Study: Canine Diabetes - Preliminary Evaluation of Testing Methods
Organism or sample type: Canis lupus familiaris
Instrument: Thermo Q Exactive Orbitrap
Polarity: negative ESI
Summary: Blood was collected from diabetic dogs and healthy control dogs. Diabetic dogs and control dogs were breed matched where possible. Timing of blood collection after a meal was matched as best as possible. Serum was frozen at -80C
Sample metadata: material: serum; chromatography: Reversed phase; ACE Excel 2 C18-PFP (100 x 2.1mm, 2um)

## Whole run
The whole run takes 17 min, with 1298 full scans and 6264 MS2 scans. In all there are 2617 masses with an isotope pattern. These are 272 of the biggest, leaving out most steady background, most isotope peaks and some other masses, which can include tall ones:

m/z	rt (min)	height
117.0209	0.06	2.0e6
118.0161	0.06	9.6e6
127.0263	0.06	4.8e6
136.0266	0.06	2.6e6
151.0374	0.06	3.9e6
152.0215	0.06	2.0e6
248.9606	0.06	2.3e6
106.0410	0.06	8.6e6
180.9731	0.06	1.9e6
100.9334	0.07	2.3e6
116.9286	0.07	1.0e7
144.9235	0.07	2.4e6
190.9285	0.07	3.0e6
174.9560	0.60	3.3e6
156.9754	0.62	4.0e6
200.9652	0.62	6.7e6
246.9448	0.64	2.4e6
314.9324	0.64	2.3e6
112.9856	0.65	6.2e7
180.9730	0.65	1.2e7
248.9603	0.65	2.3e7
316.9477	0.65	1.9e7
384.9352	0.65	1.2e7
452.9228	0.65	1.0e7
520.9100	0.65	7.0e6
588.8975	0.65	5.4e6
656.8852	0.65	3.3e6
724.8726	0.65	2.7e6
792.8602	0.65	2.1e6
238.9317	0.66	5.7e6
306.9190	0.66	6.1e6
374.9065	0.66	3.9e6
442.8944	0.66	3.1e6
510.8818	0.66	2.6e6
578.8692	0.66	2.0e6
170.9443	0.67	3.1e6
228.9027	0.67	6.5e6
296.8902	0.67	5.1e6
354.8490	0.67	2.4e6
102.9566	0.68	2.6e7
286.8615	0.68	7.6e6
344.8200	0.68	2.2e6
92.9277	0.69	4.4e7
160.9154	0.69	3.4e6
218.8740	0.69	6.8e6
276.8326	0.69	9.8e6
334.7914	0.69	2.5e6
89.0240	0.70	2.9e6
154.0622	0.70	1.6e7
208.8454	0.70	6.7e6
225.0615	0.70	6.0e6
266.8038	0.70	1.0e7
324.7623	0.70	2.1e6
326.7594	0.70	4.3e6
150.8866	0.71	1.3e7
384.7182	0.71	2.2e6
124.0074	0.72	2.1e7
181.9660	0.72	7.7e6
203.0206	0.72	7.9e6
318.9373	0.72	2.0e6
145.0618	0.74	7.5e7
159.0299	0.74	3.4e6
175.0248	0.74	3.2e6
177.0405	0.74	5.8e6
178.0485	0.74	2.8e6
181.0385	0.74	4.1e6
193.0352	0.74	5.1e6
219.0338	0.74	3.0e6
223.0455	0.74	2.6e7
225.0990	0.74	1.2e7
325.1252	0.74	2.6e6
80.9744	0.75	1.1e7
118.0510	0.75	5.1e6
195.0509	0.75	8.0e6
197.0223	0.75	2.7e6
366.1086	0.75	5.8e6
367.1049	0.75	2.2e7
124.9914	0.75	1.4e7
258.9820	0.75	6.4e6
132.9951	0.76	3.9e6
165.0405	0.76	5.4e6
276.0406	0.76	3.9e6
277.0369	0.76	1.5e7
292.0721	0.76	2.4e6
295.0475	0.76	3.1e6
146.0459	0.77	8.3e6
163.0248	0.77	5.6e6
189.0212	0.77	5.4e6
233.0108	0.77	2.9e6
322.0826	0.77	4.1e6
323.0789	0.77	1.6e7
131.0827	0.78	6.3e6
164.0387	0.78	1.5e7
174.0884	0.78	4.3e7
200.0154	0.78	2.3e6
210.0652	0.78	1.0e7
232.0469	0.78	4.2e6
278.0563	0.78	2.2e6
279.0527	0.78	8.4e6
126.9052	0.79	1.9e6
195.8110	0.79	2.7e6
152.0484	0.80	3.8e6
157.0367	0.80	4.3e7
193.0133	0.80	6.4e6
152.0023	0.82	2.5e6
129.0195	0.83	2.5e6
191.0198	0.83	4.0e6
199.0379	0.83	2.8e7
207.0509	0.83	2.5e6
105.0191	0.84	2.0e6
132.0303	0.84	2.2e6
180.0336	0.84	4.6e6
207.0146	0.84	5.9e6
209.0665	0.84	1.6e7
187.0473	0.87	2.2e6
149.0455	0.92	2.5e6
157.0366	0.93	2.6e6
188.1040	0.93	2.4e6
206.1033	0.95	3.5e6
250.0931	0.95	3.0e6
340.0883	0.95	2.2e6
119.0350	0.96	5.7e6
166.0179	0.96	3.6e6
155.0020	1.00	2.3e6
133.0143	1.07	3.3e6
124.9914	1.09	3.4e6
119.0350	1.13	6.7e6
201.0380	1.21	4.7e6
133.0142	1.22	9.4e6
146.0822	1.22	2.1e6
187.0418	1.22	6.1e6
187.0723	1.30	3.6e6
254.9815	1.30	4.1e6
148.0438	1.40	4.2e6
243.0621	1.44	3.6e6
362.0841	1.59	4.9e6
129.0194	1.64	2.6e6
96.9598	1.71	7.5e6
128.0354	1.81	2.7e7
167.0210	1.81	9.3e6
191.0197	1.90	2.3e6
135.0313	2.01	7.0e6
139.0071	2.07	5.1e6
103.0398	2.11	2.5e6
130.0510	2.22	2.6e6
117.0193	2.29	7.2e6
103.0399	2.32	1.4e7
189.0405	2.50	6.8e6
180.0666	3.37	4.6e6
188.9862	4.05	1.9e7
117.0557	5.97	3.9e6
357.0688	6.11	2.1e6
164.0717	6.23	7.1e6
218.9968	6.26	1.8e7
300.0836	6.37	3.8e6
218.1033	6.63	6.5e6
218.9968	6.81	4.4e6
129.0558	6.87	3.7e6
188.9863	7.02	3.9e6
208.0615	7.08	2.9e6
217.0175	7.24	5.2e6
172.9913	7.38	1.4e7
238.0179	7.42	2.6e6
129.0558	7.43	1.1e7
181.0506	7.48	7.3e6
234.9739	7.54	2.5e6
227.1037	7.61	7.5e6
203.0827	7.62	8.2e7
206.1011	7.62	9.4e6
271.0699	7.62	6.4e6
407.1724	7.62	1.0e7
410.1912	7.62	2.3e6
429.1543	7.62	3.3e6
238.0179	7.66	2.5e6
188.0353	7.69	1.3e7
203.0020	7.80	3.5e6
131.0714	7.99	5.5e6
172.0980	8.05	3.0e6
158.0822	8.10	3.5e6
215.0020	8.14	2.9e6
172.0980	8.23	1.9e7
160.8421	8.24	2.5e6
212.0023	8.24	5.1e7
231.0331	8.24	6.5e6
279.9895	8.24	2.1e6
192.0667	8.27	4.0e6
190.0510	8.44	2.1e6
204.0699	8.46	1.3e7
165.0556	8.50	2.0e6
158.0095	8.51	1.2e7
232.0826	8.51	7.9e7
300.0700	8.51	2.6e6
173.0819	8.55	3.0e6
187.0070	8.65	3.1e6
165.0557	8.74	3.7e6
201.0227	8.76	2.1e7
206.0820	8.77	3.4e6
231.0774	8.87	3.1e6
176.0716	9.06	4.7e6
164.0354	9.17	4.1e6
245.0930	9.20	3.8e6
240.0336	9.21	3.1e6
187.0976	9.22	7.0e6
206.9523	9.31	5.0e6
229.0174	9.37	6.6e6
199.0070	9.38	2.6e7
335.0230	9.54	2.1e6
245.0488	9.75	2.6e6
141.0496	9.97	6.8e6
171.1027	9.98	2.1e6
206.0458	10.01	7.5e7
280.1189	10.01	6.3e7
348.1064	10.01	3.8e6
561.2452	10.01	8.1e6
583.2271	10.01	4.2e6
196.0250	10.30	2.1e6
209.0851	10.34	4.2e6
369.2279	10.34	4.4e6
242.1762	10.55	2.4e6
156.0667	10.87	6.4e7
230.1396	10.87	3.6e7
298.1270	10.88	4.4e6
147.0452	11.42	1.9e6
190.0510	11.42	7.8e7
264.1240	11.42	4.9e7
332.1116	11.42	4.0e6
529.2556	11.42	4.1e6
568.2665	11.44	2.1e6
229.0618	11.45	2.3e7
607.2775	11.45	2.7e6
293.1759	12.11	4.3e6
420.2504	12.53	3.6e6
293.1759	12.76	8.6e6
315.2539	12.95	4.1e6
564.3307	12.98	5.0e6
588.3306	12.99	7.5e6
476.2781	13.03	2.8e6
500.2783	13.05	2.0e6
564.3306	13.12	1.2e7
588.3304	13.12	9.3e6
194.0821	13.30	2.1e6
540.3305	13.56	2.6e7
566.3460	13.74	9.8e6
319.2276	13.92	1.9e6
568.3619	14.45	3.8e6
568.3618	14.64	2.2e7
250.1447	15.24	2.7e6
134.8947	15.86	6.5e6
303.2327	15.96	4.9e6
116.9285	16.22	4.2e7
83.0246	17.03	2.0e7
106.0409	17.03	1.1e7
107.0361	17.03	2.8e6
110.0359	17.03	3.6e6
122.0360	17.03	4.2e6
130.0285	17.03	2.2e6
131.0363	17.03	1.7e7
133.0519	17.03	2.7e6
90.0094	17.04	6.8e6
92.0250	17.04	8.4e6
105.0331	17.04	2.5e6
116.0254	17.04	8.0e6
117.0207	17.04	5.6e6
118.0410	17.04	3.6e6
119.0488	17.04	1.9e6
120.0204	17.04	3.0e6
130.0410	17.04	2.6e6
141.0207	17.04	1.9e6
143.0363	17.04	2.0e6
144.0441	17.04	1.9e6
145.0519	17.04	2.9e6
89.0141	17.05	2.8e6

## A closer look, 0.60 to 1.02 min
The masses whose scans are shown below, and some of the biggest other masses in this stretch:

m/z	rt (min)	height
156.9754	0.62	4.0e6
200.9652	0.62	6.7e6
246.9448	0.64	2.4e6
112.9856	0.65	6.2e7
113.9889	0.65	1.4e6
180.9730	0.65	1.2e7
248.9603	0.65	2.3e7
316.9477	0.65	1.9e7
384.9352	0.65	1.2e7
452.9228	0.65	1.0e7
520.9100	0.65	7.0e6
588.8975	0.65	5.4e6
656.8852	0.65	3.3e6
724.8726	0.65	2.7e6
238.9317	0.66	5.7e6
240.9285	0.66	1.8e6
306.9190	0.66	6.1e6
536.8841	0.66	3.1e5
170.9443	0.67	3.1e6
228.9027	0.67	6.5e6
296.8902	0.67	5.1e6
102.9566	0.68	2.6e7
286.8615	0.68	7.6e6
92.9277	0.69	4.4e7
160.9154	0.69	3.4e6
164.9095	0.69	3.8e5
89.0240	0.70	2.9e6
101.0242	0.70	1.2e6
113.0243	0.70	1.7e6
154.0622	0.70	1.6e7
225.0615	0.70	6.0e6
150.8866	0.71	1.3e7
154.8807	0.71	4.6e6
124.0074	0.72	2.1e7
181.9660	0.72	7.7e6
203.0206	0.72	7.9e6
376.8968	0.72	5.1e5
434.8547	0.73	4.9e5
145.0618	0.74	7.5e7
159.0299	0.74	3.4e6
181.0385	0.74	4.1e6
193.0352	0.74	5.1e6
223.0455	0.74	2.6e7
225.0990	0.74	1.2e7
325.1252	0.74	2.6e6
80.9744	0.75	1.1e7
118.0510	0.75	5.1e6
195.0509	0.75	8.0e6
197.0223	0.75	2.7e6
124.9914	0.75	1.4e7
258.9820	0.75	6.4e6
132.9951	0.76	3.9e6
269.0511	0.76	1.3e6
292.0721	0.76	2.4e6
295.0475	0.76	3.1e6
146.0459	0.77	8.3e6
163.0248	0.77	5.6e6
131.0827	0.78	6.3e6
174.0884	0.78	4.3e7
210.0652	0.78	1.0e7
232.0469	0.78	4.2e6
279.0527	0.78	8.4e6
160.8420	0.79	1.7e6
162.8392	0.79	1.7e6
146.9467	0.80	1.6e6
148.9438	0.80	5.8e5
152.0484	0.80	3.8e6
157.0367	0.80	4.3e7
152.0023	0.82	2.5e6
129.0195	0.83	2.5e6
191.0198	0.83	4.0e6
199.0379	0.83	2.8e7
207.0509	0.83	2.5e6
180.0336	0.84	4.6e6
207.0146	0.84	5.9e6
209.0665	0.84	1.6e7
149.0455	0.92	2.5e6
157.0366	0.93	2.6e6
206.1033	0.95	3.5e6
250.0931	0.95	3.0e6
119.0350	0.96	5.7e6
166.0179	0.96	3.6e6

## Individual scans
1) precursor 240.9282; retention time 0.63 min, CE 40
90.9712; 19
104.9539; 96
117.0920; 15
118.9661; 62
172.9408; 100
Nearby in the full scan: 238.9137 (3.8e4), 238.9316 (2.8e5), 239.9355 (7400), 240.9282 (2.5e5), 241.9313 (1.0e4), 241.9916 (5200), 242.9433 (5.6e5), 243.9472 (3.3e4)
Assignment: Reads as inorganic or metal-containing ion.

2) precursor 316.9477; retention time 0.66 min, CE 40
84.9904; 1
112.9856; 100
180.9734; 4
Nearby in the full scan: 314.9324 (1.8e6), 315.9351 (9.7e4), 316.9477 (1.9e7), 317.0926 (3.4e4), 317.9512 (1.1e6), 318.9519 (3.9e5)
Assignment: Reads as inorganic or metal-containing ion.

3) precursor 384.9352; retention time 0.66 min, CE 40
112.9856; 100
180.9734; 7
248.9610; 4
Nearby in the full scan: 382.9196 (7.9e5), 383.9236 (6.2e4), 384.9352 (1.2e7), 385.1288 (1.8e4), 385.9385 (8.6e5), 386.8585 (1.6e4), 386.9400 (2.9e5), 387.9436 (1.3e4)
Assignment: Probably not a sample metabolite as such: salt cluster ion, C6O6F9Na2-.

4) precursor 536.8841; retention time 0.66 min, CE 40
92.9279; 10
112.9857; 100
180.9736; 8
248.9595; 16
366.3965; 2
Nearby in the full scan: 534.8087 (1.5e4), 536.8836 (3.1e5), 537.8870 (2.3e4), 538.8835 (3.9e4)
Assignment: Reads as inorganic or metal-containing ion.

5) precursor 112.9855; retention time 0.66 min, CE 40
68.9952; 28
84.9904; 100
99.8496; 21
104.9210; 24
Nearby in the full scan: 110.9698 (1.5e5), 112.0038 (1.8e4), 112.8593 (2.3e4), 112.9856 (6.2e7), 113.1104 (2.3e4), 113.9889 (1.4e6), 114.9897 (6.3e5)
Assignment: Ion C2F3O2-, likely [M-H]- of C2HF3O2; structure open.
Chance of each structure for C2HF3O2 [M-H]-: Trifluoroacetic acid, O=C(O)C(F)(F)F 0.37; 2,2-difluoro-2-hydroxyacetyl fluoride, O=C(F)C(O)(F)F 0.15; fluoro 2,2-difluoroacetate, O=C(OF)C(F)F 0.08; something else 0.40

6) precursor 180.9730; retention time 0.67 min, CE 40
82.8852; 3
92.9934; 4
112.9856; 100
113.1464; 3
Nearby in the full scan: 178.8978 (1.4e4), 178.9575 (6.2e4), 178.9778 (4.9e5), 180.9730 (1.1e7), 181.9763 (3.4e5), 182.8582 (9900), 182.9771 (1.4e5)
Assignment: Comes out with scan 5, and together they fit one molecule, C2HF3O2, as [M-H]- there and [M-H+HCOONa]- here. [M-H+HCOONa]- of C2HF3O2; best candidate, uncertain: Trifluoroacetic acid, O=C(O)C(F)(F)F. This ion alone may not settle the call.

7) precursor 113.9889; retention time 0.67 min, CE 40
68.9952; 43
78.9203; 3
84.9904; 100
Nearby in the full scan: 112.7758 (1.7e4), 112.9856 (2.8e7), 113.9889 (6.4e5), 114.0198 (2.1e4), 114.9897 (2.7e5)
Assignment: Ion C2F3O2-, likely [M-H]- of C2HF3O2; structure open. The selected precursor is its M+1 isotope peak.

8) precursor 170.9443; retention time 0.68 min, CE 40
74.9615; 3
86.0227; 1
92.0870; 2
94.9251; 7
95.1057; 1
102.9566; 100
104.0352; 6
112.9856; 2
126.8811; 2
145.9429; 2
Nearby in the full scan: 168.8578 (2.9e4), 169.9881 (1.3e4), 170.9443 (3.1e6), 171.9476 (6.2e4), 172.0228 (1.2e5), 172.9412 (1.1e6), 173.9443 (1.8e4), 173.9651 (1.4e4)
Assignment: Reads as inorganic or metal-containing ion.

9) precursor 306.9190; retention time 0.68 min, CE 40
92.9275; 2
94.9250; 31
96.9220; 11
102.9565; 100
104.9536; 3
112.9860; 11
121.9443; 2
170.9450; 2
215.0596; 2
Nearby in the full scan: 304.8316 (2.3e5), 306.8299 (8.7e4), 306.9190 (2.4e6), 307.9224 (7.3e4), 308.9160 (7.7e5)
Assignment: Reads as inorganic or metal-containing ion.

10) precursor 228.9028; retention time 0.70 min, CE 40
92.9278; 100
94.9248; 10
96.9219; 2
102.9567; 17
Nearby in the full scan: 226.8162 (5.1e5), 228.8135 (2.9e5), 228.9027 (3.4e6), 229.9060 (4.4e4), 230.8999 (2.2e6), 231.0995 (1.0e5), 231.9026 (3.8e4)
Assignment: Reads as inorganic or metal-containing ion.

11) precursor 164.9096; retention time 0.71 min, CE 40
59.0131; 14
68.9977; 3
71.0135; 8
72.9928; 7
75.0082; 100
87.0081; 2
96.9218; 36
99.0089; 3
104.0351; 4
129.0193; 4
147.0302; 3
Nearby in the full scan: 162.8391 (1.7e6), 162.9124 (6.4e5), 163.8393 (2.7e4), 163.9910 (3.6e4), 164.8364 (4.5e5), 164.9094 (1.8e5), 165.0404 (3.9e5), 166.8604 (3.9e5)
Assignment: Unknown. The spectrum may be mixed.

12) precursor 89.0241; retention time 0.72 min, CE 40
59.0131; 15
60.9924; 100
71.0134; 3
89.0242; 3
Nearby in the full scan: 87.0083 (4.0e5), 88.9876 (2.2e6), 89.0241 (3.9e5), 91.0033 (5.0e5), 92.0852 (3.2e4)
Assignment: Assigned ions: 60.9924 CHO3-, 59.0131 C2H3O2-. [M-H]- of C3H6O3; probably Dihydroxyacetone, O=C(CO)CO or a near isomer. The spectrum may be mixed.
Chance of each structure for C3H6O3 [M-H]-: Dihydroxyacetone, O=C(CO)CO 0.26; Lactic acid, CC(O)C(=O)O 0.15; 3-hydroxypropionic acid, O=C(O)CCO 0.07; something else 0.52

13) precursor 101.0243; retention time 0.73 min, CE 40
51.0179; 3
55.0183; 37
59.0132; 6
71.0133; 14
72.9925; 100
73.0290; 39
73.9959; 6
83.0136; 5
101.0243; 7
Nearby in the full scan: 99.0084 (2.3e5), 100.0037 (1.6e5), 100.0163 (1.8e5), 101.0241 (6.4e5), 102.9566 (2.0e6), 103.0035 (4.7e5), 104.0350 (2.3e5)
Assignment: The ion is C4H5O3-.

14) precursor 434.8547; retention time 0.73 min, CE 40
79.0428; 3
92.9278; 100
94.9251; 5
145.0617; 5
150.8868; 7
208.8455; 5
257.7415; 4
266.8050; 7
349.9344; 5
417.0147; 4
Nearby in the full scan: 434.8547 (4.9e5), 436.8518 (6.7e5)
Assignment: Reads as inorganic or metal-containing ion.

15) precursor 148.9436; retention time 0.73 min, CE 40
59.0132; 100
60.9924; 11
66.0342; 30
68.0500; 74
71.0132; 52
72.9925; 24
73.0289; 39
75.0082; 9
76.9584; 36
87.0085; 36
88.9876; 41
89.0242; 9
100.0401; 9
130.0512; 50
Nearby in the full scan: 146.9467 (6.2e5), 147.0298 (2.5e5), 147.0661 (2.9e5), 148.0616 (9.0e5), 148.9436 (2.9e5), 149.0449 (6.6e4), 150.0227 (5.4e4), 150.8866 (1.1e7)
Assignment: Not annotated.

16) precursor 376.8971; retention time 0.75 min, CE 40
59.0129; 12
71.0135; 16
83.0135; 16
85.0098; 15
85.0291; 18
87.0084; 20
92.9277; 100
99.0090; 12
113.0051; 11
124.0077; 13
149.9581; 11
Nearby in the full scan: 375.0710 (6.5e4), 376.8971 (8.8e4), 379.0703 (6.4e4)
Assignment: Unassigned.

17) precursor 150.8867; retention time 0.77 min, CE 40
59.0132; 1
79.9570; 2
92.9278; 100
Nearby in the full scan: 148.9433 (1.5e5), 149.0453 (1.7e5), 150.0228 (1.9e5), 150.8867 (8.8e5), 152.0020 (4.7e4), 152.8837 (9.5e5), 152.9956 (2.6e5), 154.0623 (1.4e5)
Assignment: Reads as inorganic or metal-containing ion. This scan alone may not settle the call.

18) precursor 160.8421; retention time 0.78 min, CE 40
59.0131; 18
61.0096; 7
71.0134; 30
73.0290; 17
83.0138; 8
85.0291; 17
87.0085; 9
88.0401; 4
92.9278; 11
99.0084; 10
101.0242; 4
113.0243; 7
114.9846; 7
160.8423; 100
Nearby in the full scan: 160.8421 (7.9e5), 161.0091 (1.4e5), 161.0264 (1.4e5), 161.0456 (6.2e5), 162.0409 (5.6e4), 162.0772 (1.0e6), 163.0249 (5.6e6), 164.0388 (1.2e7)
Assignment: No confident match or formula. The spectrum may be mixed.

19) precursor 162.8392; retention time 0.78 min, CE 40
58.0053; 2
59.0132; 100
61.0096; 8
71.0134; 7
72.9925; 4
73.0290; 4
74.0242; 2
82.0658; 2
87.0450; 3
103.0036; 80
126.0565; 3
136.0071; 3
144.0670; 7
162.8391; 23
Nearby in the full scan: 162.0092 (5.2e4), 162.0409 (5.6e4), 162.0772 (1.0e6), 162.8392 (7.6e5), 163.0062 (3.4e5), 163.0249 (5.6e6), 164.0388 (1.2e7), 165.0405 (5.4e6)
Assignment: No annotation. The spectrum may be mixed.

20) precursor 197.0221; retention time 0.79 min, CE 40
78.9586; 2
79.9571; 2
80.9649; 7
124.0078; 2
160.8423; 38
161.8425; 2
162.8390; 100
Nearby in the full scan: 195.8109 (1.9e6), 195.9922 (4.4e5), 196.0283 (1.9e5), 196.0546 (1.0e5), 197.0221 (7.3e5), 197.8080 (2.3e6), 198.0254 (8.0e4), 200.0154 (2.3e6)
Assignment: Reads as inorganic or metal-containing ion. The spectrum may be mixed.

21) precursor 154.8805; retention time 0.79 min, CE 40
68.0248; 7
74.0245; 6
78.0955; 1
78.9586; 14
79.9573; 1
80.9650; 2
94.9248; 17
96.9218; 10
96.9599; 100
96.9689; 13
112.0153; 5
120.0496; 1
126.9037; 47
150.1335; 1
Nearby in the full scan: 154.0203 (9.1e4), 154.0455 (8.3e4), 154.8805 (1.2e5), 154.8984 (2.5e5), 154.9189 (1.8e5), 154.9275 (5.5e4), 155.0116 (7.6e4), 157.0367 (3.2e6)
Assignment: Reads as inorganic or metal-containing ion. The spectrum may be mixed.

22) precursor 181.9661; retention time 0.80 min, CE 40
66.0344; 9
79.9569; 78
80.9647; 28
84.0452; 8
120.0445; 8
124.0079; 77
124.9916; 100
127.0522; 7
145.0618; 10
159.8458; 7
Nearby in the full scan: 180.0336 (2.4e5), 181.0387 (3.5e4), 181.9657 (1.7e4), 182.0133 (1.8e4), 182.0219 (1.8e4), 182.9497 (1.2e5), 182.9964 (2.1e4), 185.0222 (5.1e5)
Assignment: No annotation. The spectrum may be mixed.

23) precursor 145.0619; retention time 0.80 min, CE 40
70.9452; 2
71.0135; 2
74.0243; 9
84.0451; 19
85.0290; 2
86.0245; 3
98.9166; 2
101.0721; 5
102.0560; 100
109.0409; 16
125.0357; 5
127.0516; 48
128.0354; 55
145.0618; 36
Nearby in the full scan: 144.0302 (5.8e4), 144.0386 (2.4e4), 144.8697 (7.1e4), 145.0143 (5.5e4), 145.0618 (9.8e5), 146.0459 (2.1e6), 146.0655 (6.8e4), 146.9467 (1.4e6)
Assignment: Fragment formulas: 128.0354 C5H6NO3-, 127.0516 C5H7N2O2-, 109.0409 C5H5N2O-, 102.0560 C4H8NO2-, 84.0451 C4H6NO-, 74.0243 C2H4NO2-. [M-H]-, C5H10N2O3, N=C(O)CCC(N)C(=O)O, Glutamine [level 2]

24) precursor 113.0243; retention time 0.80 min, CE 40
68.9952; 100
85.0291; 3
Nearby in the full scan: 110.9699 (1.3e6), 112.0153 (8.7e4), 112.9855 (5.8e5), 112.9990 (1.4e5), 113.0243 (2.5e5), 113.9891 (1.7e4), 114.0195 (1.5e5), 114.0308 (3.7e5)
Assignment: The ion is C5H5O3-. Possibly formed in the source. Much of the strong signal is not assigned to this ion. The spectrum may be mixed.

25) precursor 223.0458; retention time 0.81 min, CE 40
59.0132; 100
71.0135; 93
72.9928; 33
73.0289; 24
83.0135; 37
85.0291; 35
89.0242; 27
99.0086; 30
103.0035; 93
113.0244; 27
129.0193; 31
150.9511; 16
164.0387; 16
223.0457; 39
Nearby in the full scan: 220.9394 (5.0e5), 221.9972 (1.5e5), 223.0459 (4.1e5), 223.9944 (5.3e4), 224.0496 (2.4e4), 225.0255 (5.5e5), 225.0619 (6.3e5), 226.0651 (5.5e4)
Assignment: Peaks explained: 103.0035 C3H3O4-, 83.0135 C4H3O2-, 71.0135 C3H3O2-, 59.0132 C2H3O2-. The ion is C7H11O8-.

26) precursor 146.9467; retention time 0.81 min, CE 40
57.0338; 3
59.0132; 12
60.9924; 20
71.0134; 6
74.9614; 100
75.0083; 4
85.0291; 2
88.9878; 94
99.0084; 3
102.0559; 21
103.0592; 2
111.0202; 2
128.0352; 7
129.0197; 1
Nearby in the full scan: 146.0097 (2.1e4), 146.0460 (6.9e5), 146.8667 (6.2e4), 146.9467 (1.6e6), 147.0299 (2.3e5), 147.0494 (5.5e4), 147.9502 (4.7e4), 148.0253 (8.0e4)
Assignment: No annotation.

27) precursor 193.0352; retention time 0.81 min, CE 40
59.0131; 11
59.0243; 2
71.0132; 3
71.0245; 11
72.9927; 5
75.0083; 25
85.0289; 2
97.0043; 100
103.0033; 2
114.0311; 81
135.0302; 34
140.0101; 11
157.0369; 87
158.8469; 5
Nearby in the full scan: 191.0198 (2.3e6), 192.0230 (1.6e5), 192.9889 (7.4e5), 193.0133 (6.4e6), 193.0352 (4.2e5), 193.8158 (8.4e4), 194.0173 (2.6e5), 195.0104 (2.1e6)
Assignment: Fragments: 135.0302 C4H7O5-, 75.0083 C2H3O3-, 59.0131 C2H3O2-. Ion formula probably C6H9O7-. The spectrum may be mixed.

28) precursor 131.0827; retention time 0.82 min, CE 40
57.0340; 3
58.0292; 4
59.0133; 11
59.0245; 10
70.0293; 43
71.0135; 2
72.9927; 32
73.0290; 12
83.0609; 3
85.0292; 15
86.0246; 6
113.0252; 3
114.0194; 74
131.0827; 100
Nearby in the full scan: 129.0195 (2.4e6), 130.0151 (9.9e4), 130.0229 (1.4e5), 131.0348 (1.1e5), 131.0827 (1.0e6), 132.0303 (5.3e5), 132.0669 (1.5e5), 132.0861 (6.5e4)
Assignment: Ion C5H11N2O2-, likely [M-H]- of C5H12N2O2; structure open.

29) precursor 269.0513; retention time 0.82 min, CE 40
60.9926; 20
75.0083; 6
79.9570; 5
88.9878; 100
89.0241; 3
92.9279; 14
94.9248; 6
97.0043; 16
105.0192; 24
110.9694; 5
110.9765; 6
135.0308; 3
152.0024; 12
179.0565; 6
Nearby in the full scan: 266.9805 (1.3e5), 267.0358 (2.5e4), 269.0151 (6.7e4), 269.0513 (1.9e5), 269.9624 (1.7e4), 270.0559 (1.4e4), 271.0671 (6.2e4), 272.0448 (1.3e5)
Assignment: Fragments: 179.0565 C6H11O6-, 105.0192 C3H5O4-, 88.9878 C2HO4-, 60.9926 CHO3-. The ion is C8H13O10-.

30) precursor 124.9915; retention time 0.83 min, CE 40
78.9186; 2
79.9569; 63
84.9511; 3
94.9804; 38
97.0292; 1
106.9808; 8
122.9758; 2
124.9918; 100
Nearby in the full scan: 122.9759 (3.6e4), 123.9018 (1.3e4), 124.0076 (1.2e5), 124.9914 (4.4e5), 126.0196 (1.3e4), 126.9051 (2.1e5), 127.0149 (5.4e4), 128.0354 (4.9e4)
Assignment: Fragments: 106.9808 C2H3O3S-, 94.9804 CH3O3S-. The ion is C2H5O4S-.

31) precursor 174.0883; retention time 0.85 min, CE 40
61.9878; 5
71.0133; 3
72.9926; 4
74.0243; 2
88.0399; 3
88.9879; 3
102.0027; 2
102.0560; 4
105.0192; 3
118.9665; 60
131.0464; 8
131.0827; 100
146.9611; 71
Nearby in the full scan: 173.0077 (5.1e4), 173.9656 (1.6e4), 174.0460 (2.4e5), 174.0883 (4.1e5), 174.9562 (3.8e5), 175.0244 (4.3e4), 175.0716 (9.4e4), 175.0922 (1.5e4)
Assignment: Assigned ions: 131.0827 C5H11N2O2-, 131.0464 C4H7N2O3-. [M-H]- of C6H13N3O3; best candidate, uncertain: Citrulline, NC(=O)NCCCC(N)C(=O)O. Much of the strong signal is not assigned to this ion.

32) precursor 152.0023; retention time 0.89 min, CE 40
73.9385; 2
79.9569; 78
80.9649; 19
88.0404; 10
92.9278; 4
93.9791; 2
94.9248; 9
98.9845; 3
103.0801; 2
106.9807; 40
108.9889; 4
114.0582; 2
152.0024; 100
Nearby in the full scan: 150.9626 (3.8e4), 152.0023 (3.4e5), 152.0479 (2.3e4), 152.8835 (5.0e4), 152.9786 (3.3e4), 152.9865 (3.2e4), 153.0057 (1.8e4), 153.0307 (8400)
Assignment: The ion is C3H6NO4S-.

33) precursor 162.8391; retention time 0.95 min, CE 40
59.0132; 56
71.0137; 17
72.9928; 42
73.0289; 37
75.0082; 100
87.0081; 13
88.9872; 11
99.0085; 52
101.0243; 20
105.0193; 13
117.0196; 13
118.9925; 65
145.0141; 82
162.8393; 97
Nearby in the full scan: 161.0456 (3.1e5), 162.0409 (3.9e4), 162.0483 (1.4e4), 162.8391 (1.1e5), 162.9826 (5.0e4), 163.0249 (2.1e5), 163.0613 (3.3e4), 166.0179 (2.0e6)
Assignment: Not annotated. The spectrum may be mixed.

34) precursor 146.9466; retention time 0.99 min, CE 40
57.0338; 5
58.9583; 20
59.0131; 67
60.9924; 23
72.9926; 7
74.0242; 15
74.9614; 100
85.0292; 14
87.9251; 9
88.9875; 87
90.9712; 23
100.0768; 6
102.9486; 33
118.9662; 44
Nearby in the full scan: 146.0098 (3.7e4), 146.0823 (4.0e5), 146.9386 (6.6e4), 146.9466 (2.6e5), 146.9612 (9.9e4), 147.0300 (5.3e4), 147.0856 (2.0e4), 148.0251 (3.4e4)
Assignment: No confident match or formula.

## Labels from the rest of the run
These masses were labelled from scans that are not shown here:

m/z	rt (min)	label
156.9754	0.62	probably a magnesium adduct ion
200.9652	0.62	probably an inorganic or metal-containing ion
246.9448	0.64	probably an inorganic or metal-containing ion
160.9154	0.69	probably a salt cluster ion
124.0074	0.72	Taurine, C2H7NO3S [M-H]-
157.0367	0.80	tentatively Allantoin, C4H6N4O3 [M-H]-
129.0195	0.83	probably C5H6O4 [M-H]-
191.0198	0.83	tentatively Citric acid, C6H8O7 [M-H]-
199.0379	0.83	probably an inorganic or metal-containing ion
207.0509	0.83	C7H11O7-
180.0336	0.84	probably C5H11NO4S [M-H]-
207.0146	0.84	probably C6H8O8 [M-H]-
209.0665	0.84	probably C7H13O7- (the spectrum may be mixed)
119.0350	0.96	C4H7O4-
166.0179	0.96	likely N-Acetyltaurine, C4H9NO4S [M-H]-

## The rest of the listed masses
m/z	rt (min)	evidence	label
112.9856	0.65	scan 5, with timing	probably [M-H]- of the molecule that gives 180.9730 (tentatively Trifluoroacetic acid), usually a lab contaminant
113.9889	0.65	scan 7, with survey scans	probably an isotope peak of 112.9856
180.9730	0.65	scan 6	tentatively Trifluoroacetic acid, C2HF3O2 [M-H+HCOONa]-, usually a lab contaminant
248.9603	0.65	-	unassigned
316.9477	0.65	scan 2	probably an inorganic or metal-containing ion
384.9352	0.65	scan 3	probably a salt cluster ion
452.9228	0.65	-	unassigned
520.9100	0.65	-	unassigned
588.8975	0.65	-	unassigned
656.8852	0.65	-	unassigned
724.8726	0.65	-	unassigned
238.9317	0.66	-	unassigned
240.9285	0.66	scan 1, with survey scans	probably an isotope peak of 238.9317
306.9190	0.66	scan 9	probably an inorganic or metal-containing ion
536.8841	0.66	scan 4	probably an inorganic or metal-containing ion
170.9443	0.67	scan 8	probably an inorganic or metal-containing ion
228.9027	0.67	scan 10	probably an inorganic or metal-containing ion
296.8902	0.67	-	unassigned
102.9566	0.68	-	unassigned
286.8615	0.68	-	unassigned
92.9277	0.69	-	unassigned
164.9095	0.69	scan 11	unassigned
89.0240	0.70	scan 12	likely Dihydroxyacetone or an isomer, C3H6O3 [M-H]- (the spectrum may be mixed)
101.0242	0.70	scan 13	C4H5O3-
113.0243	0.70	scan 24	probably C5H5O3- (the spectrum may be mixed)
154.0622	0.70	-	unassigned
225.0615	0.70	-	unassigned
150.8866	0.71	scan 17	probably an inorganic or metal-containing ion
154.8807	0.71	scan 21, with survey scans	probably an isotope peak of 152.8837
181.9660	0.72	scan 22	unassigned
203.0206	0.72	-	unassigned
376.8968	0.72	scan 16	unassigned
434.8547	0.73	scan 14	probably an inorganic or metal-containing ion
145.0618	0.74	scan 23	putatively Glutamine, C5H10N2O3 [M-H]-
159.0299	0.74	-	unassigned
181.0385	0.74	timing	probably [M+Cl]- of the molecule that gives 145.0618 (putatively Glutamine)
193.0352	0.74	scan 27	tentatively C6H9O7- (the spectrum may be mixed)
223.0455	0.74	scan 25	C7H11O8-
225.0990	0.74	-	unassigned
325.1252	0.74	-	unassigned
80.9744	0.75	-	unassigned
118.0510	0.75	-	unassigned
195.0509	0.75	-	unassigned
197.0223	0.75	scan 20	probably an inorganic or metal-containing ion
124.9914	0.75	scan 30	C2H5O4S-
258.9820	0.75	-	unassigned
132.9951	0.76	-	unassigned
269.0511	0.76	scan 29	C8H13O10-
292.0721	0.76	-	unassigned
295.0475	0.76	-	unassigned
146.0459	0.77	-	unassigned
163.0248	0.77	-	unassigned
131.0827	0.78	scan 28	probably C5H12N2O2 [M-H]-
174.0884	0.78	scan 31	tentatively Citrulline, C6H13N3O3 [M-H]- (the spectrum may be mixed)
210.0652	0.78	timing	probably [M+Cl]- of the molecule that gives 174.0884 (tentatively Citrulline)
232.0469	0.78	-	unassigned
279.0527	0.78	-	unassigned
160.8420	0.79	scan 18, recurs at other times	unassigned (perhaps background, or a peak's tail)
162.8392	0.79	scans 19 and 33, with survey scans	probably an isotope peak of 160.8420
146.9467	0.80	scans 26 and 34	unassigned
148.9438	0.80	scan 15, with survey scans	probably an isotope peak of 146.9467
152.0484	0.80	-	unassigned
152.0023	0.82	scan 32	C3H6NO4S-
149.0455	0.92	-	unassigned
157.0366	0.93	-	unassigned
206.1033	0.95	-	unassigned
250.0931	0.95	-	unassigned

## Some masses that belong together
- At 0.65 min, 2 masses probably come from one molecule, tentatively Trifluoroacetic acid (C2HF3O2), usually a lab contaminant: 180.9730 [M-H+HCOONa]- and 112.9856 [M-H]-.
- At 0.74 min, 2 masses probably come from one molecule, putatively Glutamine (C5H10N2O3): 145.0618 [M-H]- and 181.0385 [M+Cl]-.
- At 0.78 min, 2 masses probably come from one molecule, tentatively Citrulline (C6H13N3O3): 174.0884 [M-H]- and 210.0652 [M+Cl]-.